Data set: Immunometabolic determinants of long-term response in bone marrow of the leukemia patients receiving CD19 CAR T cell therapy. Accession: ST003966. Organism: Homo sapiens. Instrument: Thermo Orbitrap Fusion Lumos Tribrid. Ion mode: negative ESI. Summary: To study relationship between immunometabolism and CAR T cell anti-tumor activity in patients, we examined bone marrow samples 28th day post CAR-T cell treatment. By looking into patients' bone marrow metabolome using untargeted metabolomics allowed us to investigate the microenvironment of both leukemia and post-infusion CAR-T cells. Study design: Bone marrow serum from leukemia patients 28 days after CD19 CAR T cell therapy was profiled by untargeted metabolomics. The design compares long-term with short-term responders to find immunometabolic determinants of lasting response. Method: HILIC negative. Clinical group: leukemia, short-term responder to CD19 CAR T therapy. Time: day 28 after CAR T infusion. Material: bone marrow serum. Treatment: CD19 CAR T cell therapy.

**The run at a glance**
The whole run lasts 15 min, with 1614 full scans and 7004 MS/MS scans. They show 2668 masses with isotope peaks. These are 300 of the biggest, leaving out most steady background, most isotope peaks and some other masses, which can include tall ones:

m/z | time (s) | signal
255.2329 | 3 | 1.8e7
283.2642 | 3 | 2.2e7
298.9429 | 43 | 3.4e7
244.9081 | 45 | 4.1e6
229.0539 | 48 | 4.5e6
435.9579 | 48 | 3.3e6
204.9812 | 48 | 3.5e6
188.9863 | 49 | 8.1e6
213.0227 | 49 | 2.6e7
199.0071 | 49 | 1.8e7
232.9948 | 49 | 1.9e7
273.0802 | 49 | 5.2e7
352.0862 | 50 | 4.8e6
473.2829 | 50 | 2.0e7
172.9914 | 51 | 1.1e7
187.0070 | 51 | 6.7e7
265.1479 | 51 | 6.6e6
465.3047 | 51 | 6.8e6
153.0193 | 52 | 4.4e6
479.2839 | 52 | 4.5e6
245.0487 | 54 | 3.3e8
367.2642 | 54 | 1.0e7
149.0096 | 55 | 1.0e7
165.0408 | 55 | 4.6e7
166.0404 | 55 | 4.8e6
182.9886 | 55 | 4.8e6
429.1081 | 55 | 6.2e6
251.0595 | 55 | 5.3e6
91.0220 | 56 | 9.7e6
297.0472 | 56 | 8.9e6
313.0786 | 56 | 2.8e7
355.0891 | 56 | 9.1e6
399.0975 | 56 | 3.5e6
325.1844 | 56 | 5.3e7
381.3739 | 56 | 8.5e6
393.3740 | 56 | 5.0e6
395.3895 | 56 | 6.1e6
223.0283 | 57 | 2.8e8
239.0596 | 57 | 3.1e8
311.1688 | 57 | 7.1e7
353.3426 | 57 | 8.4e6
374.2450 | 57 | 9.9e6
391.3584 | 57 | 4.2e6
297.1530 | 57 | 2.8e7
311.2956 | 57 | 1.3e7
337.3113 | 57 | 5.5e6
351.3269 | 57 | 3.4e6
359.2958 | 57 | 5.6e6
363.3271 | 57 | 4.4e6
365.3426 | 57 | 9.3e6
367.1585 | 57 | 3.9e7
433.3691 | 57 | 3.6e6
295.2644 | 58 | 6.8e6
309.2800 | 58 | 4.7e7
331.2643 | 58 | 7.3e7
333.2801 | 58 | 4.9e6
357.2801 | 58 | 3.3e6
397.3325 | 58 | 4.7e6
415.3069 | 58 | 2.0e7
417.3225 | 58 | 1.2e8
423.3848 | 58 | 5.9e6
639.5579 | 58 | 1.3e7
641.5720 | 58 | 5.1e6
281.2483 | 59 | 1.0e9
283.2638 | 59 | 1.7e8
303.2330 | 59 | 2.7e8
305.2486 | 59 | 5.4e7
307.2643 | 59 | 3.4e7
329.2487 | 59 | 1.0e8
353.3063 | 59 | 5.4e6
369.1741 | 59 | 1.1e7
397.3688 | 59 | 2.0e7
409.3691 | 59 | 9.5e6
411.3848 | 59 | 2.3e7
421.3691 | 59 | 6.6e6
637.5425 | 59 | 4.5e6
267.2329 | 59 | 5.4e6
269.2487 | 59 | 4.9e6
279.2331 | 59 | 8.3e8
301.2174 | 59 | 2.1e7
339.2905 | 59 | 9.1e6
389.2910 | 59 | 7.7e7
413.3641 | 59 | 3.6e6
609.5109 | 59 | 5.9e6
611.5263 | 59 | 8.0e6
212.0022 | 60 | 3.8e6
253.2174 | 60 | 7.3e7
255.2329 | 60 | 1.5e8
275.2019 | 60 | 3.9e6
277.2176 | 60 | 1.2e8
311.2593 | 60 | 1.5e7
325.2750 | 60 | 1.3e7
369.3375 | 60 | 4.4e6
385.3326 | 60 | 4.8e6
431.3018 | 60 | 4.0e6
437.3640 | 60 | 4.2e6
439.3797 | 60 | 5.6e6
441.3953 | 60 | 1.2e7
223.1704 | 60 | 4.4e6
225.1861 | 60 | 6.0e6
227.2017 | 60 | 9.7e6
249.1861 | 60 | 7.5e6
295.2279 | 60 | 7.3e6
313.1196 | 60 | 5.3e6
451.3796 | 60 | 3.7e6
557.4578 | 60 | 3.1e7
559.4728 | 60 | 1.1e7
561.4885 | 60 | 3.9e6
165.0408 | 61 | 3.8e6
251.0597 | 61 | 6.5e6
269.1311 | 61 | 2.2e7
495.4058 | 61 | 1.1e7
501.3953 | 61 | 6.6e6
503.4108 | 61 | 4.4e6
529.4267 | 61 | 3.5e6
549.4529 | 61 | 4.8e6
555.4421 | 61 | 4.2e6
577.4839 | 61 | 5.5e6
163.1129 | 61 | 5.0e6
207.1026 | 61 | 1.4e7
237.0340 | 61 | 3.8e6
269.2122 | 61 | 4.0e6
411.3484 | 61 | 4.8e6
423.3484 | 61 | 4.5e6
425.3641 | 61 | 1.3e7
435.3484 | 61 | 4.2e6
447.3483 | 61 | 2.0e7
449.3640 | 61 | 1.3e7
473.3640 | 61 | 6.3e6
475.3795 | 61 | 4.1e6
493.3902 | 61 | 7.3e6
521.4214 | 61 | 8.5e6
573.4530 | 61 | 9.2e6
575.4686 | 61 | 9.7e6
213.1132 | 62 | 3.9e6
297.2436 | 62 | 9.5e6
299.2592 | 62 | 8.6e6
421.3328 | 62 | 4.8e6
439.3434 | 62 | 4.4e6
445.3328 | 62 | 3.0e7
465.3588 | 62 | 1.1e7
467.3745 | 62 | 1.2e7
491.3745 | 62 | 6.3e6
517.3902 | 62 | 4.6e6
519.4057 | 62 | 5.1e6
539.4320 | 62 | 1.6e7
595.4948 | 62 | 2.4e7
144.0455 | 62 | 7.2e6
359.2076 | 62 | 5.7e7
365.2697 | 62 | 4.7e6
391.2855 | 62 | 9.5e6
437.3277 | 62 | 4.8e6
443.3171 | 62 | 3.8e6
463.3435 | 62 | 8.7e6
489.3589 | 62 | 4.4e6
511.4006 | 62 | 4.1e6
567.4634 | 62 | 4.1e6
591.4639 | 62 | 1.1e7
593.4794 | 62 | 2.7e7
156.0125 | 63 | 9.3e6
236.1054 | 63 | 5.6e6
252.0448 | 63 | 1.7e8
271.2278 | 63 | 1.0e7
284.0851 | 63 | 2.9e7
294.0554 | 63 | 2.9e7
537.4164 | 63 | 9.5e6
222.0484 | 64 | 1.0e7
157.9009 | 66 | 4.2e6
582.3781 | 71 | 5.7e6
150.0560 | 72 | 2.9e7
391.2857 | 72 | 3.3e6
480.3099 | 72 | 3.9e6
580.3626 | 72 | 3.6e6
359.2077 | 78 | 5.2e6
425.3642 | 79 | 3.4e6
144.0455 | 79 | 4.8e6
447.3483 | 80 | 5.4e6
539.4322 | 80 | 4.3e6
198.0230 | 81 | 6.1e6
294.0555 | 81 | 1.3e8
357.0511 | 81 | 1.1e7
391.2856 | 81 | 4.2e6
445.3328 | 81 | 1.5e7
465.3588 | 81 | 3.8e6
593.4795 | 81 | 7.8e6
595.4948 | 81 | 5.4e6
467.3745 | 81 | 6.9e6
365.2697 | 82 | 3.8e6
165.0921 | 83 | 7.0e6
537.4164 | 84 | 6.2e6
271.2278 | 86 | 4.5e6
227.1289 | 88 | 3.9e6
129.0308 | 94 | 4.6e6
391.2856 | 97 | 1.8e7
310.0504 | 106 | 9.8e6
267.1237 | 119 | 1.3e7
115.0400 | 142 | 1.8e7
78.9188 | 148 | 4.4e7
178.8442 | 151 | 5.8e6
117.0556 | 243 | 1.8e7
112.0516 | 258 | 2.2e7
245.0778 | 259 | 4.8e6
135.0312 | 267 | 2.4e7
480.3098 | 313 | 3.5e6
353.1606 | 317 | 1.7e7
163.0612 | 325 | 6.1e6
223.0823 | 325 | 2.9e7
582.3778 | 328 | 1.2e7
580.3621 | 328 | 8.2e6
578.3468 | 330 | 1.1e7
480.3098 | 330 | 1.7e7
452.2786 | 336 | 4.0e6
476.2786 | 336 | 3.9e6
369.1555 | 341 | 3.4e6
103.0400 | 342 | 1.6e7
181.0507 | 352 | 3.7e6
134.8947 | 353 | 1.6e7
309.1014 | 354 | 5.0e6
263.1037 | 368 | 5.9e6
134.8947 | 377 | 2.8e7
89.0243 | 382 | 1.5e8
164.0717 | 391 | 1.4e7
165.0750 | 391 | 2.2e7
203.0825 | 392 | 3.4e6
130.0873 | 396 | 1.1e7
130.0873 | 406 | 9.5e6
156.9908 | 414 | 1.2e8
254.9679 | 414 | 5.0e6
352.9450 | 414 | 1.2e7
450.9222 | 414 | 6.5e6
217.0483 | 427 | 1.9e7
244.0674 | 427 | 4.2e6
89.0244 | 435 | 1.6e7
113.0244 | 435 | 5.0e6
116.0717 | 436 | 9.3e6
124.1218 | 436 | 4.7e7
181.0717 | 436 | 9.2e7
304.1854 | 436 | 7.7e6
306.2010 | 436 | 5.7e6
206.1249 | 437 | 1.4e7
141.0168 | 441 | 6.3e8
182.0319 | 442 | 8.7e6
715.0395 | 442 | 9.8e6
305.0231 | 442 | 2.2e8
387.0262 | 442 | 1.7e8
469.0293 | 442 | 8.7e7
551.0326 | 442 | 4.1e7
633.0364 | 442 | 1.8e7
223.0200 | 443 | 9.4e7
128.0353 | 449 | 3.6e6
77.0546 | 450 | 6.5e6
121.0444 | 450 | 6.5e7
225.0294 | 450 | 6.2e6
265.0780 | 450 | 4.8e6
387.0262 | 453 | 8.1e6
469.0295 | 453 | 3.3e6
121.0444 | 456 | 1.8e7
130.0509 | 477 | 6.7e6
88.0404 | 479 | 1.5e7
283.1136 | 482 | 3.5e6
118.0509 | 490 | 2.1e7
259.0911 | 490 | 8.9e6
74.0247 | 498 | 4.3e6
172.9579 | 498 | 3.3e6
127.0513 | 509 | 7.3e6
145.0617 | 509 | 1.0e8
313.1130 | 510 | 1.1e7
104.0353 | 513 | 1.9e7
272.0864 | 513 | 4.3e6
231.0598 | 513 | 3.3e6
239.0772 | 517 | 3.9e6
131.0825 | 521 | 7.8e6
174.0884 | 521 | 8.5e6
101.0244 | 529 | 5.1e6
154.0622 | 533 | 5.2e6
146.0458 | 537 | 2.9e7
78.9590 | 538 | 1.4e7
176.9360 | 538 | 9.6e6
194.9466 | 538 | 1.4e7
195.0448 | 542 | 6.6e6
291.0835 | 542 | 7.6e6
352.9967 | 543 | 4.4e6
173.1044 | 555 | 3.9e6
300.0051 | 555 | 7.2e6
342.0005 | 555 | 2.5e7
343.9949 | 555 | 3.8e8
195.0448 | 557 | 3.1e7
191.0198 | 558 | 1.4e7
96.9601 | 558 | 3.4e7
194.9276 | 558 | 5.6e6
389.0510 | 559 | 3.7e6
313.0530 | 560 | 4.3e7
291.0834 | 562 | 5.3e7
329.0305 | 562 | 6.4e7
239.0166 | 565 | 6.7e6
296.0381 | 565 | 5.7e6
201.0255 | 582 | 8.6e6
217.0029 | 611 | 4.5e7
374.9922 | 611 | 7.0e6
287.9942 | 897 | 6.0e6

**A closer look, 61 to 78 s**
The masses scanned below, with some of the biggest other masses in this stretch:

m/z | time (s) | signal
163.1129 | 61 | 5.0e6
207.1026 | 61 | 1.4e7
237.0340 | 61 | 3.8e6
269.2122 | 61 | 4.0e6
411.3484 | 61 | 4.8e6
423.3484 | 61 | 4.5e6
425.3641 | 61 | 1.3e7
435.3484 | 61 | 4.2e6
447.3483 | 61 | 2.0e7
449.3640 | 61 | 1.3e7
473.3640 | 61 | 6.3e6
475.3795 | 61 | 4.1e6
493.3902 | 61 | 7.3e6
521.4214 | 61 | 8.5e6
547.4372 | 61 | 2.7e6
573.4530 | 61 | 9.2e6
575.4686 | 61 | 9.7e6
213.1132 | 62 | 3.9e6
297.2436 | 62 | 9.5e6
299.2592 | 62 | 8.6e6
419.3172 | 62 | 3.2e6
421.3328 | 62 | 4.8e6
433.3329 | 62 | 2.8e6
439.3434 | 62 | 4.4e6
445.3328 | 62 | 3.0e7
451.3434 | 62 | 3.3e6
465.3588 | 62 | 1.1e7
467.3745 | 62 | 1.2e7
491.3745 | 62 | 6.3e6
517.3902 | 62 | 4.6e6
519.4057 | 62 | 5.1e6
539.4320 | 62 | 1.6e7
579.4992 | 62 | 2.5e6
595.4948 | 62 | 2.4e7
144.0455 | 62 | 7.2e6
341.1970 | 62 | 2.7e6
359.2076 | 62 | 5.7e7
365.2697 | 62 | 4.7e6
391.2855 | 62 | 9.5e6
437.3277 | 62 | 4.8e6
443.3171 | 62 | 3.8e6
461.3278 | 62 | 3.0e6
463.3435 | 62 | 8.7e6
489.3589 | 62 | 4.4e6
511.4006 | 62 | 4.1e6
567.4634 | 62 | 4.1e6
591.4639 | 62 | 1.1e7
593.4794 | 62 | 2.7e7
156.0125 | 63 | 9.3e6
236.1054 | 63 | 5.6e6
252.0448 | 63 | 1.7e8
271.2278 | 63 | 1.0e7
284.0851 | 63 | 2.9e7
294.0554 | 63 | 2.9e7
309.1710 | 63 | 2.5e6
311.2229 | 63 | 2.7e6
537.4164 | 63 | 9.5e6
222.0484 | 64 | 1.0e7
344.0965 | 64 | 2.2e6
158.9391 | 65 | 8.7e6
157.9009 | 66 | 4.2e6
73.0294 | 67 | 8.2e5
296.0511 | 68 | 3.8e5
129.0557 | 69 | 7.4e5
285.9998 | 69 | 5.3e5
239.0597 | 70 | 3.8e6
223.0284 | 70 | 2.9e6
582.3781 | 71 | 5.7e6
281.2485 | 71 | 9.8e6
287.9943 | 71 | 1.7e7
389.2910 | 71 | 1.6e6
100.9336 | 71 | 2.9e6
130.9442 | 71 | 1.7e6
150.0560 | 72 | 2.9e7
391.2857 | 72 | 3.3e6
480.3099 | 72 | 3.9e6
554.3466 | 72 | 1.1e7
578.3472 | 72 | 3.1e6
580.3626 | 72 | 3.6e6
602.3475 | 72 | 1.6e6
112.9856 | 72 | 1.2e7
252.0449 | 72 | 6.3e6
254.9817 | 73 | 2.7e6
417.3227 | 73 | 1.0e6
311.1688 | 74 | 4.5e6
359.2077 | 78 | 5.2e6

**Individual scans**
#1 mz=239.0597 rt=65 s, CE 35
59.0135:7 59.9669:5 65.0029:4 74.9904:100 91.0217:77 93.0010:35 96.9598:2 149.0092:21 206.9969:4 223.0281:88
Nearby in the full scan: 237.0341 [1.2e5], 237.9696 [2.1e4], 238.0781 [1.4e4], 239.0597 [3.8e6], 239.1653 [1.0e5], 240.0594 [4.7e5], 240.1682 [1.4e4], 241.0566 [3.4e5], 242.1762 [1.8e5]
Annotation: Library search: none. Formula: undetermined. Neutral losses: C6H10O4 to 93.0010. Fragments with one fitting formula: 59.0135 C2H3O2-.

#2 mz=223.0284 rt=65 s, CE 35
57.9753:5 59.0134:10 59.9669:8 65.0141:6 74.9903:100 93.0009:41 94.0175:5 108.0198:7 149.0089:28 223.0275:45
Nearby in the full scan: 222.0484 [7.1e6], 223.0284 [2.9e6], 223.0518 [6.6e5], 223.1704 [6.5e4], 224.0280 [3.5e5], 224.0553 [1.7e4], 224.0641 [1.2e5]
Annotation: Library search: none. Ranked ion formulas (unconfirmed): C7H11O6S-, score 0.71. The first would be C7H12O6S as [M-H]-. Under C7H11O6S-: peaks explained: 149.0089 C4H5O6-, 93.0009 C2H5O2S-, 74.9903 C2H3OS-, 59.0134 C2H3O2-.

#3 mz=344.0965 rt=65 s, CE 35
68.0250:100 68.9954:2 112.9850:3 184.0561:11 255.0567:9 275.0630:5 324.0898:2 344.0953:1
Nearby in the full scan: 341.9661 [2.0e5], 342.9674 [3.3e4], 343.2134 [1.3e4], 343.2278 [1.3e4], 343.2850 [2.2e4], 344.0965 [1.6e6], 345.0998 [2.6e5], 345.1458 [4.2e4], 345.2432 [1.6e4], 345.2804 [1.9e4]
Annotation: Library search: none. Ranked ion formulas (unconfirmed): C18H16ClFN3O-, score 0.38. Fragments with one fitting formula: 68.0250 C2H2N3-.

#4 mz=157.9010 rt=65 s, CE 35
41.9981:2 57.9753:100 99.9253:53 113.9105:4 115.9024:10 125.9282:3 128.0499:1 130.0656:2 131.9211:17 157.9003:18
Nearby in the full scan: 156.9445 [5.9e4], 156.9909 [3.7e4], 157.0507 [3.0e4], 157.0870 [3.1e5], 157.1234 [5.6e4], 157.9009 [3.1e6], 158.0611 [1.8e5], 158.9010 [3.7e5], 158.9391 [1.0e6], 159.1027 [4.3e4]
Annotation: Reads as inorganic or metal-containing ion. Estimated probability 0.80.

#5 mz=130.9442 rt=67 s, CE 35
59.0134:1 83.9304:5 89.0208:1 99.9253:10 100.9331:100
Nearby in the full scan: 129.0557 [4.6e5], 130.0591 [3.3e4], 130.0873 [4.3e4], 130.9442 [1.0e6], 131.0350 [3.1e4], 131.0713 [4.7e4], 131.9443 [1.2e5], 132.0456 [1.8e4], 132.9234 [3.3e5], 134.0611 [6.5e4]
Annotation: Reads as inorganic or metal-containing ion. Estimated probability 0.80.

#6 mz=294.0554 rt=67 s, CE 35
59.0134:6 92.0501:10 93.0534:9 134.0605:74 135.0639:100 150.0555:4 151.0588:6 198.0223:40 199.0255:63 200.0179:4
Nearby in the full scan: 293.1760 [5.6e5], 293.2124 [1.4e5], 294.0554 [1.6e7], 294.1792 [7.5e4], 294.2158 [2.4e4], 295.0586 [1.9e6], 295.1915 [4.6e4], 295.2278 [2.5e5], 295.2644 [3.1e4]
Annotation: Composition C12H12N3O4S-; not identified further.

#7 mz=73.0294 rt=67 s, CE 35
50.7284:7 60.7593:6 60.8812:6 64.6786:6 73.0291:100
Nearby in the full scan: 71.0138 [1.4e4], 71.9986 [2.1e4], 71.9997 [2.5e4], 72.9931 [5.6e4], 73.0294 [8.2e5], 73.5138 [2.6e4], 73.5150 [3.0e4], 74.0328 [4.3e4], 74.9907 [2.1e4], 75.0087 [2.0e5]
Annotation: Ion formula probably C3H5O2-. May be an in-source fragment.

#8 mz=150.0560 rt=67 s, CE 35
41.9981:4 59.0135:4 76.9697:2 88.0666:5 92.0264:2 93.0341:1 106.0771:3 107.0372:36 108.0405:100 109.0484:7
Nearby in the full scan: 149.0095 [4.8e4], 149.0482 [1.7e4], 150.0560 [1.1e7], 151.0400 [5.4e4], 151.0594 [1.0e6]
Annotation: Ion C8H8NO2-, likely [M-H]- of C8H9NO2; structure open. Some main peaks are unassigned, so the spectrum may be mixed.

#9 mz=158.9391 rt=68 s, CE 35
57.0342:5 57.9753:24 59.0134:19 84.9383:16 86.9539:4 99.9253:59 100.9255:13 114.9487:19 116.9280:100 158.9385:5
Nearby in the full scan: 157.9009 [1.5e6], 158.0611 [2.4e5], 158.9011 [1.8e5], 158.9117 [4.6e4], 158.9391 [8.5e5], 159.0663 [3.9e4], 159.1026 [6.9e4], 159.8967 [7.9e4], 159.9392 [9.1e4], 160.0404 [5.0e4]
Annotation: Reads as inorganic or metal-containing ion. Estimated probability 0.80.

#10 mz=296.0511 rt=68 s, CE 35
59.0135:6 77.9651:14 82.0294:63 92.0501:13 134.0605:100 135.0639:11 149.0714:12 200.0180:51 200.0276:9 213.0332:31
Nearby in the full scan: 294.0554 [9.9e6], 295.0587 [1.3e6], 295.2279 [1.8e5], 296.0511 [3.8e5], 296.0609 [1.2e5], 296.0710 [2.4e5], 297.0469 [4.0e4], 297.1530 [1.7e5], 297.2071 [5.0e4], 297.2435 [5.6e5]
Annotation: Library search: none. Formula: undetermined. Fragments with one fitting formula: 92.0501 C6H6N-, 82.0294 C4H4NO-, 59.0135 C2H3O2-. The spectrum may be mixed.

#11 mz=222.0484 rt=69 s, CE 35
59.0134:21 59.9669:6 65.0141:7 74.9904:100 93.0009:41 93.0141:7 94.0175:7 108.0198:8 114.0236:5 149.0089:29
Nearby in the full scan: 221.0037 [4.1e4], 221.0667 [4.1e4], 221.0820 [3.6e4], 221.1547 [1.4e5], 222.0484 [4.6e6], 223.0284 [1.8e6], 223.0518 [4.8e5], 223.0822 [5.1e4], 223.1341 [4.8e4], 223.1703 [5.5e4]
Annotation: Composition C10H6F2N3O-; not identified further. This scan alone may not settle the call. Some main peaks are unassigned, so the spectrum may be mixed.

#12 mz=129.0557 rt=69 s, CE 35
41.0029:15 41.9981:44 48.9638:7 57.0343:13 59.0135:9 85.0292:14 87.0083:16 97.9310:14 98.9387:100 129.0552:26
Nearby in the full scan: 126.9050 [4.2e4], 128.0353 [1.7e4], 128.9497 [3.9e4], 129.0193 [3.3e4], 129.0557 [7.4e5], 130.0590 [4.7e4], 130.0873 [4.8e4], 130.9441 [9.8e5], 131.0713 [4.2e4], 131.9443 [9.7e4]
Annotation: Composition C6H9O3-; not identified further. Some main peaks are unassigned, so the spectrum may be mixed.

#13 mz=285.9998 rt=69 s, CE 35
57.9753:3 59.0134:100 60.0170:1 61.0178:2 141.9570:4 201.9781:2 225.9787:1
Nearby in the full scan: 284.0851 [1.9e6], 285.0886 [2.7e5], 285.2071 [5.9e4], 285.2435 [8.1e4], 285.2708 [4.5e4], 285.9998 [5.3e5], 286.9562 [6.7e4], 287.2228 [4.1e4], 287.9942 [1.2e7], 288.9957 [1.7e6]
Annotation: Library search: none. Ranked ion formulas (unconfirmed): C5H10N3O7P2-, score 0.10. Fragments with one fitting formula: 59.0134 C2H3O2-.

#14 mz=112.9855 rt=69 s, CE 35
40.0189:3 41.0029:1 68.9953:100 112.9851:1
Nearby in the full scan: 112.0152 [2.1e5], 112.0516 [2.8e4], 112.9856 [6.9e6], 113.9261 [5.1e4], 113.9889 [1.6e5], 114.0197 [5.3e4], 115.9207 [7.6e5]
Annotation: [M-H]- of C2HF3O2; a weak lead is Trifluoroacetic acid, O=C(O)C(F)(F)F or something close to it. Estimated probability 0.52. Class: Carboxylic acids and derivatives.
Ranked candidates for C2HF3O2 [M-H]-: 0.49 Trifluoroacetic acid, O=C(O)C(F)(F)F; 0.51 something else
Assigned peaks: 112.9851 precursor; 68.9953 CF3-

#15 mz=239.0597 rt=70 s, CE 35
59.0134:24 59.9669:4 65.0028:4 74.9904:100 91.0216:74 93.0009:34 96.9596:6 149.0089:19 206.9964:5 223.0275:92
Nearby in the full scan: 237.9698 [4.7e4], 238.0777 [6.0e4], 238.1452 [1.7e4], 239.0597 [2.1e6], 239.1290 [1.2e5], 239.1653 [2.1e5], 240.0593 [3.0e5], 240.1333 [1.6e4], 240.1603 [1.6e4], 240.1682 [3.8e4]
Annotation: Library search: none. Ranked ion formulas (unconfirmed): C8H15O6S-, score 0.88. The first would be C8H16O6S as [M-H]-. Under C8H15O6S-: peaks explained: 223.0275 C7H11O6S-, 149.0089 C4H5O6-, 96.9596 HO4S-, 93.0009 C2H5O2S-, 91.0216 C3H7OS-, 74.9904 C2H3OS-, 65.0028 C4HO-, 59.0134 C2H3O2-. Neutral losses: C6H10O4 to 93.0009.

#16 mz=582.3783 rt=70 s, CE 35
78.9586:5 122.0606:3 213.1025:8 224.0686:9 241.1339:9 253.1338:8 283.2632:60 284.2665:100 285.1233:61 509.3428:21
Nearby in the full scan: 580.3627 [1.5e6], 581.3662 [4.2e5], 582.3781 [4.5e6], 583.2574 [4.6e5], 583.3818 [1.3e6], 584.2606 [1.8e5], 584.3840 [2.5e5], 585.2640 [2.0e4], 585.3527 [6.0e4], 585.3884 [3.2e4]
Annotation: Composition C28H57NO9P-; not identified further.

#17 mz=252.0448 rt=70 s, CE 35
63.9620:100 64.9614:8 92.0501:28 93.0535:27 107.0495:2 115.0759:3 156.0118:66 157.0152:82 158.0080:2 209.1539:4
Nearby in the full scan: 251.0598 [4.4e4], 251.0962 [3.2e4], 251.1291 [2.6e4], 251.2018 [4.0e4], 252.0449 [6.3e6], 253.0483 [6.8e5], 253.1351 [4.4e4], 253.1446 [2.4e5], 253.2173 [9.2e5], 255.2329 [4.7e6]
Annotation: Ion C10H10N3O3S-, likely [M-H]- of C10H11N3O3S; structure open. Estimated probability 1.00. Class: Benzene and substituted derivatives.
Assigned peaks: 156.0118 C6H6NO2S-; 92.0501 C6H6N-

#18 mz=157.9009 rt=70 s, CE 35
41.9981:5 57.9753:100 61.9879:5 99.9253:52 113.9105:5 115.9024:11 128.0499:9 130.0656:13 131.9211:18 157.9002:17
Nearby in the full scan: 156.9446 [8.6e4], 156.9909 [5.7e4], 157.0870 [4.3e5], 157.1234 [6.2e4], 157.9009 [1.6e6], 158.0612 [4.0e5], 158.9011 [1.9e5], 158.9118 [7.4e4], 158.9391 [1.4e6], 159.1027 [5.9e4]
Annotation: Reads as inorganic or metal-containing ion. Estimated probability 0.80.

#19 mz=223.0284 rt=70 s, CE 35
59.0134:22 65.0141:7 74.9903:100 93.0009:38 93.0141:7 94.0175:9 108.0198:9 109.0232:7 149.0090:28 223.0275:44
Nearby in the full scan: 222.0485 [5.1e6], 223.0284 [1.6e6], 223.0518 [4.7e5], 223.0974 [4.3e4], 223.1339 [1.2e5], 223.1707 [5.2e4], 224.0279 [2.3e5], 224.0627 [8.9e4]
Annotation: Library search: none. Ranked ion formulas (unconfirmed): C7H11O6S-, score 0.20. Fragments with one fitting formula: 108.0198 C4H2N3O-, 59.0134 C2H3O2-.

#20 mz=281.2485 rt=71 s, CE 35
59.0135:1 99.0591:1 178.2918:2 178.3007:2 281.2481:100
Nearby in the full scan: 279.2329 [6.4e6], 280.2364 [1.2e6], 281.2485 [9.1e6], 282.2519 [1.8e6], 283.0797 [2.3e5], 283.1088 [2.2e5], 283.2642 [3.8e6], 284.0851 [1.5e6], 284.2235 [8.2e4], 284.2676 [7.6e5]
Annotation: Composition C18H33O2-; not identified further. This scan alone may not settle the call.

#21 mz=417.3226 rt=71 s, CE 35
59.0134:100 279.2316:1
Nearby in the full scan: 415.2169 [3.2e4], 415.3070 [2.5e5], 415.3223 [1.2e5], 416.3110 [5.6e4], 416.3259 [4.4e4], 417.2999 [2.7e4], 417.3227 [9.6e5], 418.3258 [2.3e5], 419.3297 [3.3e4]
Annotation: Ion formula probably C23H45O6-. Estimated probability 0.75.
Assigned peaks: 59.0134 C2H3O2-

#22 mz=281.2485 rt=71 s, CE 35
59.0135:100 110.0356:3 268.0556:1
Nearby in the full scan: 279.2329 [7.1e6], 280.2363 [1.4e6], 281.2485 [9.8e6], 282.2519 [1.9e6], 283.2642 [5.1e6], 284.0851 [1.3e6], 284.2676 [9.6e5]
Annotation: Ion C18H33O2-, likely [M-H]- of C18H34O2; structure open. Estimated probability 0.80.
Ranked candidates for C18H34O2 [M-H]-: 0.15 11E-Hexadecenyl acetate, CCCCC=CCCCCCCCCCCOC(C)=O; 0.04 7-Hexadecenyl acetate, CCCCCCCCC=CCCCCCCOC(C)=O; 0.81 something else
Assigned peaks: 59.0135 C2H3O2-

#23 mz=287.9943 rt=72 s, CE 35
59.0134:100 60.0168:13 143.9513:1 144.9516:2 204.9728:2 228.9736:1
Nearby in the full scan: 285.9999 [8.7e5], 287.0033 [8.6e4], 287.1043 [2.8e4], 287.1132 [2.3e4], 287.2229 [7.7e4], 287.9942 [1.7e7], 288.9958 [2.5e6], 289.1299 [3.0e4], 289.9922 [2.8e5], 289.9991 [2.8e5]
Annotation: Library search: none. Ranked ion formulas (unconfirmed): C8H8N3O5P2-, score 0.25. Fragments with one fitting formula: 59.0134 C2H3O2-.

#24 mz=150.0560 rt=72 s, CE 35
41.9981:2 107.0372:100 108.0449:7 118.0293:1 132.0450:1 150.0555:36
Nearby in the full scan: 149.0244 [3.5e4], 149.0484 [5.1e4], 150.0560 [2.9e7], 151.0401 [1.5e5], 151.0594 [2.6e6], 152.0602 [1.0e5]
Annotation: Likely Acetaminophen, CC(=O)Nc1ccc(O)cc1 or a close isomer (C8H9NO2, [M-H]-). Estimated probability 0.80.
Ranked candidates for C8H9NO2 [M-H]-: 0.43 Acetaminophen, CC(=O)Nc1ccc(O)cc1; 0.05 5-(2-oxopropyl)-1H-pyridin-2-one, CC(=O)Cc1ccc(=O)[nH]c1; 0.52 something else
Assigned peaks: 150.0555 precursor; 108.0449 C6H6NO-; 107.0372 C6H5NO-•

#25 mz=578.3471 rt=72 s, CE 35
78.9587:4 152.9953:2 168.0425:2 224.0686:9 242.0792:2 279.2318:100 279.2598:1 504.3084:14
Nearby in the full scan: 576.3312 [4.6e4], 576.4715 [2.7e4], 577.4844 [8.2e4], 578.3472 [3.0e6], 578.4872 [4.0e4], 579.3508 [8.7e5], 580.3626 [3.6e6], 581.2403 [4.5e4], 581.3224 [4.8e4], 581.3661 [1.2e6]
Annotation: Probably LPC 18:2, C26H50NO7P, as [M+CH3COO]-. Estimated probability 0.86.
Assigned peaks: 504.3084 C25H47NO7P-; 279.2318 C18H31O2-; 224.0686 C7H15NO5P-

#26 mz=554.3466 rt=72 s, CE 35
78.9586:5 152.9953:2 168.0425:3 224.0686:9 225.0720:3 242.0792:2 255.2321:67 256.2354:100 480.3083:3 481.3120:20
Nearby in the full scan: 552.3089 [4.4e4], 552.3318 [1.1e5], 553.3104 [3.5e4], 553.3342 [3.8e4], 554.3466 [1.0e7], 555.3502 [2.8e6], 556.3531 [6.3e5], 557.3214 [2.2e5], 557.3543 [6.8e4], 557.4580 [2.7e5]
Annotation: Composition C26H53NO9P-; not identified further. Some main peaks are unassigned, so the spectrum may be mixed.

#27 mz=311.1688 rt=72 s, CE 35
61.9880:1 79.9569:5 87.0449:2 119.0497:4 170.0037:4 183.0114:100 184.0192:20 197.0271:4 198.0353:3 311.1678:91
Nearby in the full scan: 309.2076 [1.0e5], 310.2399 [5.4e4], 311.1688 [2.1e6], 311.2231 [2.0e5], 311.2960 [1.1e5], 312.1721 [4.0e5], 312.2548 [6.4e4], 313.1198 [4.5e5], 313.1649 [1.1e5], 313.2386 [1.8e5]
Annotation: Ion C17H27O3S-, likely [M-H]- of C17H28O3S; structure open. Estimated probability 0.99. Class: Benzene and substituted derivatives.
Ranked candidates for C17H28O3S [M-H]-: 0.13 4-undecan-3-ylbenzenesulfonic acid, CCCCCCCCC(CC)c1ccc(S(=O)(=O)O)cc1; 0.11 4-undecan-6-ylbenzenesulfonic acid, CCCCCC(CCCCC)c1ccc(S(=O)(=O)O)cc1; 0.07 C11-LAS, CCCCCCC(CCCC)c1ccc(S(=O)(=O)O)cc1; 0.07 4-undecan-2-ylbenzenesulfonic acid, CCCCCCCCCC(C)c1ccc(S(=O)(=O)O)cc1; 0.62 something else
Assigned peaks: 311.1678 precursor; 197.0271 C9H9O3S-; 184.0192 C8H8O3S-•; 183.0114 C8H7O3S-

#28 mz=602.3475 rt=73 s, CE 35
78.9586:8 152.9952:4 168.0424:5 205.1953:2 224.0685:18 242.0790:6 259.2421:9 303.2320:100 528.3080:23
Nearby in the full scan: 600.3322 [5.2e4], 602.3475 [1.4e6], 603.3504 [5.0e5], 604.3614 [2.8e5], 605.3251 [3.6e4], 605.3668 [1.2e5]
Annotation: Probably LPC 20:4, C28H50NO7P, as [M+CH3COO]-. Estimated probability 0.82.
Assigned peaks: 528.3080 C27H47NO7P-; 303.2320 C20H31O2-; 259.2421 C19H31-; 242.0790 C7H17NO6P-; 224.0685 C7H15NO5P-; 168.0424 C4H11NO4P-; 78.9586 O3P-

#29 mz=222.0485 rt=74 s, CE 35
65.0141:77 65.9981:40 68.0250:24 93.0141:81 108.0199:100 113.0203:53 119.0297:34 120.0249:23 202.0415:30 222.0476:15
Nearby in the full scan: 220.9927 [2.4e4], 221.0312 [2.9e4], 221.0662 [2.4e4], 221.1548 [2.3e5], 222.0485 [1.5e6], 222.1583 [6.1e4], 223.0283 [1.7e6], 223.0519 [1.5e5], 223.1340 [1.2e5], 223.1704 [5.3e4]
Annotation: Ion C10H6F2N3O-, likely [M-H]- of C10H7F2N3O; structure open. Estimated probability 1.00.
Ranked candidates for C10H7F2N3O [M-H]-: 0.23 1-(2,4-difluorophenyl)-2-(1,2,4-triazol-1-yl)ethanone, O=C(Cn1cncn1)c1ccc(F)cc1F; 0.77 something else
Assigned peaks: 222.0476 precursor; 202.0415 C10H5FN3O-; 120.0249 C7H3FN-; 119.0297 C8H4F-; 113.0203 C6H3F2-; 108.0199 C4H2N3O-; 65.9981 C3NO-; 65.0141 C3HN2-

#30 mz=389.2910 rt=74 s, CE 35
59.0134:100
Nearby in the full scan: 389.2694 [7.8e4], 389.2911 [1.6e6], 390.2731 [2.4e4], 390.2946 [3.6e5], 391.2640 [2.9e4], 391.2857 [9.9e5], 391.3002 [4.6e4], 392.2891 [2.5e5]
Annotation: Composition C21H41O6-; not identified further. This scan alone may not settle the call. Estimated probability 0.96.
Assigned peaks: 59.0134 C2H3O2-

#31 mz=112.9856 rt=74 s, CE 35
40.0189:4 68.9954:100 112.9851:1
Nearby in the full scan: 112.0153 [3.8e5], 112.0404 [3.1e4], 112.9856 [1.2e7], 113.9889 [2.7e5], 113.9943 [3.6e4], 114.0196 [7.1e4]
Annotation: [M-H]- of C2HF3O2; a weak lead is Trifluoroacetic acid, O=C(O)C(F)(F)F or something close to it. Estimated probability 0.52. Class: Carboxylic acids and derivatives.
Ranked candidates for C2HF3O2 [M-H]-: 0.49 Trifluoroacetic acid, O=C(O)C(F)(F)F; 0.51 something else
Assigned peaks: 112.9851 precursor; 68.9954 CF3-

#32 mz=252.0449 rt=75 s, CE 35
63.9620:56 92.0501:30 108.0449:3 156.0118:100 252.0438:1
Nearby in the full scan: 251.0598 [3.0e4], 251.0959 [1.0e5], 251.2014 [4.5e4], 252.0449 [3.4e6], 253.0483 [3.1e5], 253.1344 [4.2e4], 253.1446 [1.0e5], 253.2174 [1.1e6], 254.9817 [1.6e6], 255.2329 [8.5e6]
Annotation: Ion C10H10N3O3S-, likely [M-H]- of C10H11N3O3S; structure open. Estimated probability 1.00.
Assigned peaks: 252.0438 precursor; 156.0118 C6H6NO2S-; 92.0501 C6H6N-

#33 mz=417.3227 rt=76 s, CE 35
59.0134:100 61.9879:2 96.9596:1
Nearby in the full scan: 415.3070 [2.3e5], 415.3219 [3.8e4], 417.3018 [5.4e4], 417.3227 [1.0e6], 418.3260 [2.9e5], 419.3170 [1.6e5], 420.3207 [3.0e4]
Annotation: Ion formula probably C23H45O6-. Estimated probability 0.82.
Assigned peaks: 59.0134 C2H3O2-

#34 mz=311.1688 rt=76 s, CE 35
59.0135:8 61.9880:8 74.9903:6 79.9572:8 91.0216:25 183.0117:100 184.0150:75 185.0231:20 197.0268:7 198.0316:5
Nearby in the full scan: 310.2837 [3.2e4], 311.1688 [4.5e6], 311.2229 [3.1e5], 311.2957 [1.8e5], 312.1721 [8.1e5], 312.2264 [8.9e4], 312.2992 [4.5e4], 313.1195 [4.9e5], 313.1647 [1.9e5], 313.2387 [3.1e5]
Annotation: Ion C17H27O3S-, likely [M-H]- of C17H28O3S; structure open. Estimated probability 0.96. Class: Benzene and substituted derivatives.
Ranked candidates for C17H28O3S [M-H]-: 0.08 4-undecan-3-ylbenzenesulfonic acid, CCCCCCCCC(CC)c1ccc(S(=O)(=O)O)cc1; 0.06 4-undecylbenzenesulfonic acid, CCCCCCCCCCCc1ccc(S(=O)(=O)O)cc1; 0.04 C11-LAS, CCCCCCC(CCCC)c1ccc(S(=O)(=O)O)cc1; 0.04 4-undecan-2-ylbenzenesulfonic acid, CCCCCCCCCC(C)c1ccc(S(=O)(=O)O)cc1; 0.03 4-undecan-4-ylbenzenesulfonic acid, CCCCCCCC(CCC)c1ccc(S(=O)(=O)O)cc1 (in silico); 0.75 something else
Assigned peaks: 197.0268 C9H9O3S-; 183.0117 C8H7O3S-; 91.0216 C3H7OS-; 74.9903 C2H3OS-; 59.0135 C2H3O2-

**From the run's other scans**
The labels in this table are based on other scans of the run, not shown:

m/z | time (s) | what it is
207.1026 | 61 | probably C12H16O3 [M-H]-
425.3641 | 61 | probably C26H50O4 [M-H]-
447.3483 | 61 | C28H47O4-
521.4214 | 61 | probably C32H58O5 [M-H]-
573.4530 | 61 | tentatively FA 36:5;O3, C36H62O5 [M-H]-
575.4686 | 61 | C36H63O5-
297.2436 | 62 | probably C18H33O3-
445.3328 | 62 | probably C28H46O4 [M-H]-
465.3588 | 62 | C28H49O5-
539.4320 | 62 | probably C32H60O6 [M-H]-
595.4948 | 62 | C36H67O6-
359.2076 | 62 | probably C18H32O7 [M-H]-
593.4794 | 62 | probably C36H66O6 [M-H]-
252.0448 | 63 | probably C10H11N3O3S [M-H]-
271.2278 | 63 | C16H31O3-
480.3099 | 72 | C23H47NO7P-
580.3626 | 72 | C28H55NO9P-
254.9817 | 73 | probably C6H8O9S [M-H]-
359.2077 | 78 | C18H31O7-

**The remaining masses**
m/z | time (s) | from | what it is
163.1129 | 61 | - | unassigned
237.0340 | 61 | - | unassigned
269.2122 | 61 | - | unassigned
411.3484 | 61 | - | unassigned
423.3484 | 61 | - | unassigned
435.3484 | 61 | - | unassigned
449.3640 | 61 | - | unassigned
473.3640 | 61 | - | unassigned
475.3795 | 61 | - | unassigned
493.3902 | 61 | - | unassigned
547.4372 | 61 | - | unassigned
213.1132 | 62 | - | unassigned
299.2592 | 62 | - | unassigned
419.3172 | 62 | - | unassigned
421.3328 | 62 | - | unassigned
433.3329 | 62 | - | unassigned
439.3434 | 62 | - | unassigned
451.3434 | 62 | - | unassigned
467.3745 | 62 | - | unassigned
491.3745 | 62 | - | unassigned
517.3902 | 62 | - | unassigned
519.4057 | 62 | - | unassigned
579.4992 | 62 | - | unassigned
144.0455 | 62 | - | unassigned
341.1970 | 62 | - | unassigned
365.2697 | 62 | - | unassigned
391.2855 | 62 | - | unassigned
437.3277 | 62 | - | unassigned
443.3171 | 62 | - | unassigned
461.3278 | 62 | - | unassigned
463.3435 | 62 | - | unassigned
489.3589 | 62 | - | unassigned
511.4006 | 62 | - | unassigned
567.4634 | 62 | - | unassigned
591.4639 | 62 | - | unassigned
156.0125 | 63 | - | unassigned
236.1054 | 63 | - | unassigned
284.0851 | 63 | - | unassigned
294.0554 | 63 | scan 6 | probably C12H12N3O4S-
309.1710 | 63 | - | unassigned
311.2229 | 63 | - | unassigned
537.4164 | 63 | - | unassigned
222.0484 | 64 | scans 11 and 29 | probably C10H7F2N3O [M-H]-
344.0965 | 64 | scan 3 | unassigned
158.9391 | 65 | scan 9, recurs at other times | probably an inorganic or metal-containing ion (perhaps background, or a peak's tail)
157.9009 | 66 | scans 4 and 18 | probably an inorganic or metal-containing ion
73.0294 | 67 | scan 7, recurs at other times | tentatively C3H5O2- (perhaps background, or a peak's tail)
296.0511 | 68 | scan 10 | unassigned
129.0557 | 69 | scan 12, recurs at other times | probably C6H9O3- (the spectrum may be mixed) (perhaps background, or a peak's tail)
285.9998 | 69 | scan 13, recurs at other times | unassigned (perhaps background, or a peak's tail)
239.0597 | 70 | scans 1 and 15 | unassigned
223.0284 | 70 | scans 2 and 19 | unassigned
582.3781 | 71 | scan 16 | probably C28H57NO9P-
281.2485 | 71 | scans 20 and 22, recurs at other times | probably C18H34O2 [M-H]- (perhaps background, or a peak's tail)
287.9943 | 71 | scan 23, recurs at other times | unassigned (perhaps background, or a peak's tail)
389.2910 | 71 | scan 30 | probably C21H41O6-
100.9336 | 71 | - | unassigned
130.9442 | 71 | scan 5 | probably an inorganic or metal-containing ion
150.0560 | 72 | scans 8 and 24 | likely Acetaminophen or an isomer, C8H9NO2 [M-H]-
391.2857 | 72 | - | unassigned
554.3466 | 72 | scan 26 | probably C26H53NO9P- (the spectrum may be mixed)
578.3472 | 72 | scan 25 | likely LPC 18:2, C26H50NO7P [M+CH3COO]-
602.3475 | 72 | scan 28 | likely LPC 20:4, C28H50NO7P [M+CH3COO]-
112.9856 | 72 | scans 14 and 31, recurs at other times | tentatively Trifluoroacetic acid or an isomer, C2HF3O2 [M-H]-, usually a lab contaminant (perhaps background, or a peak's tail)
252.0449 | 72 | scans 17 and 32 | probably C10H11N3O3S [M-H]-
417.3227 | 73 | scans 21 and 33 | tentatively C23H45O6-
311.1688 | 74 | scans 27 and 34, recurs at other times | probably C17H28O3S [M-H]- (perhaps background, or a peak's tail)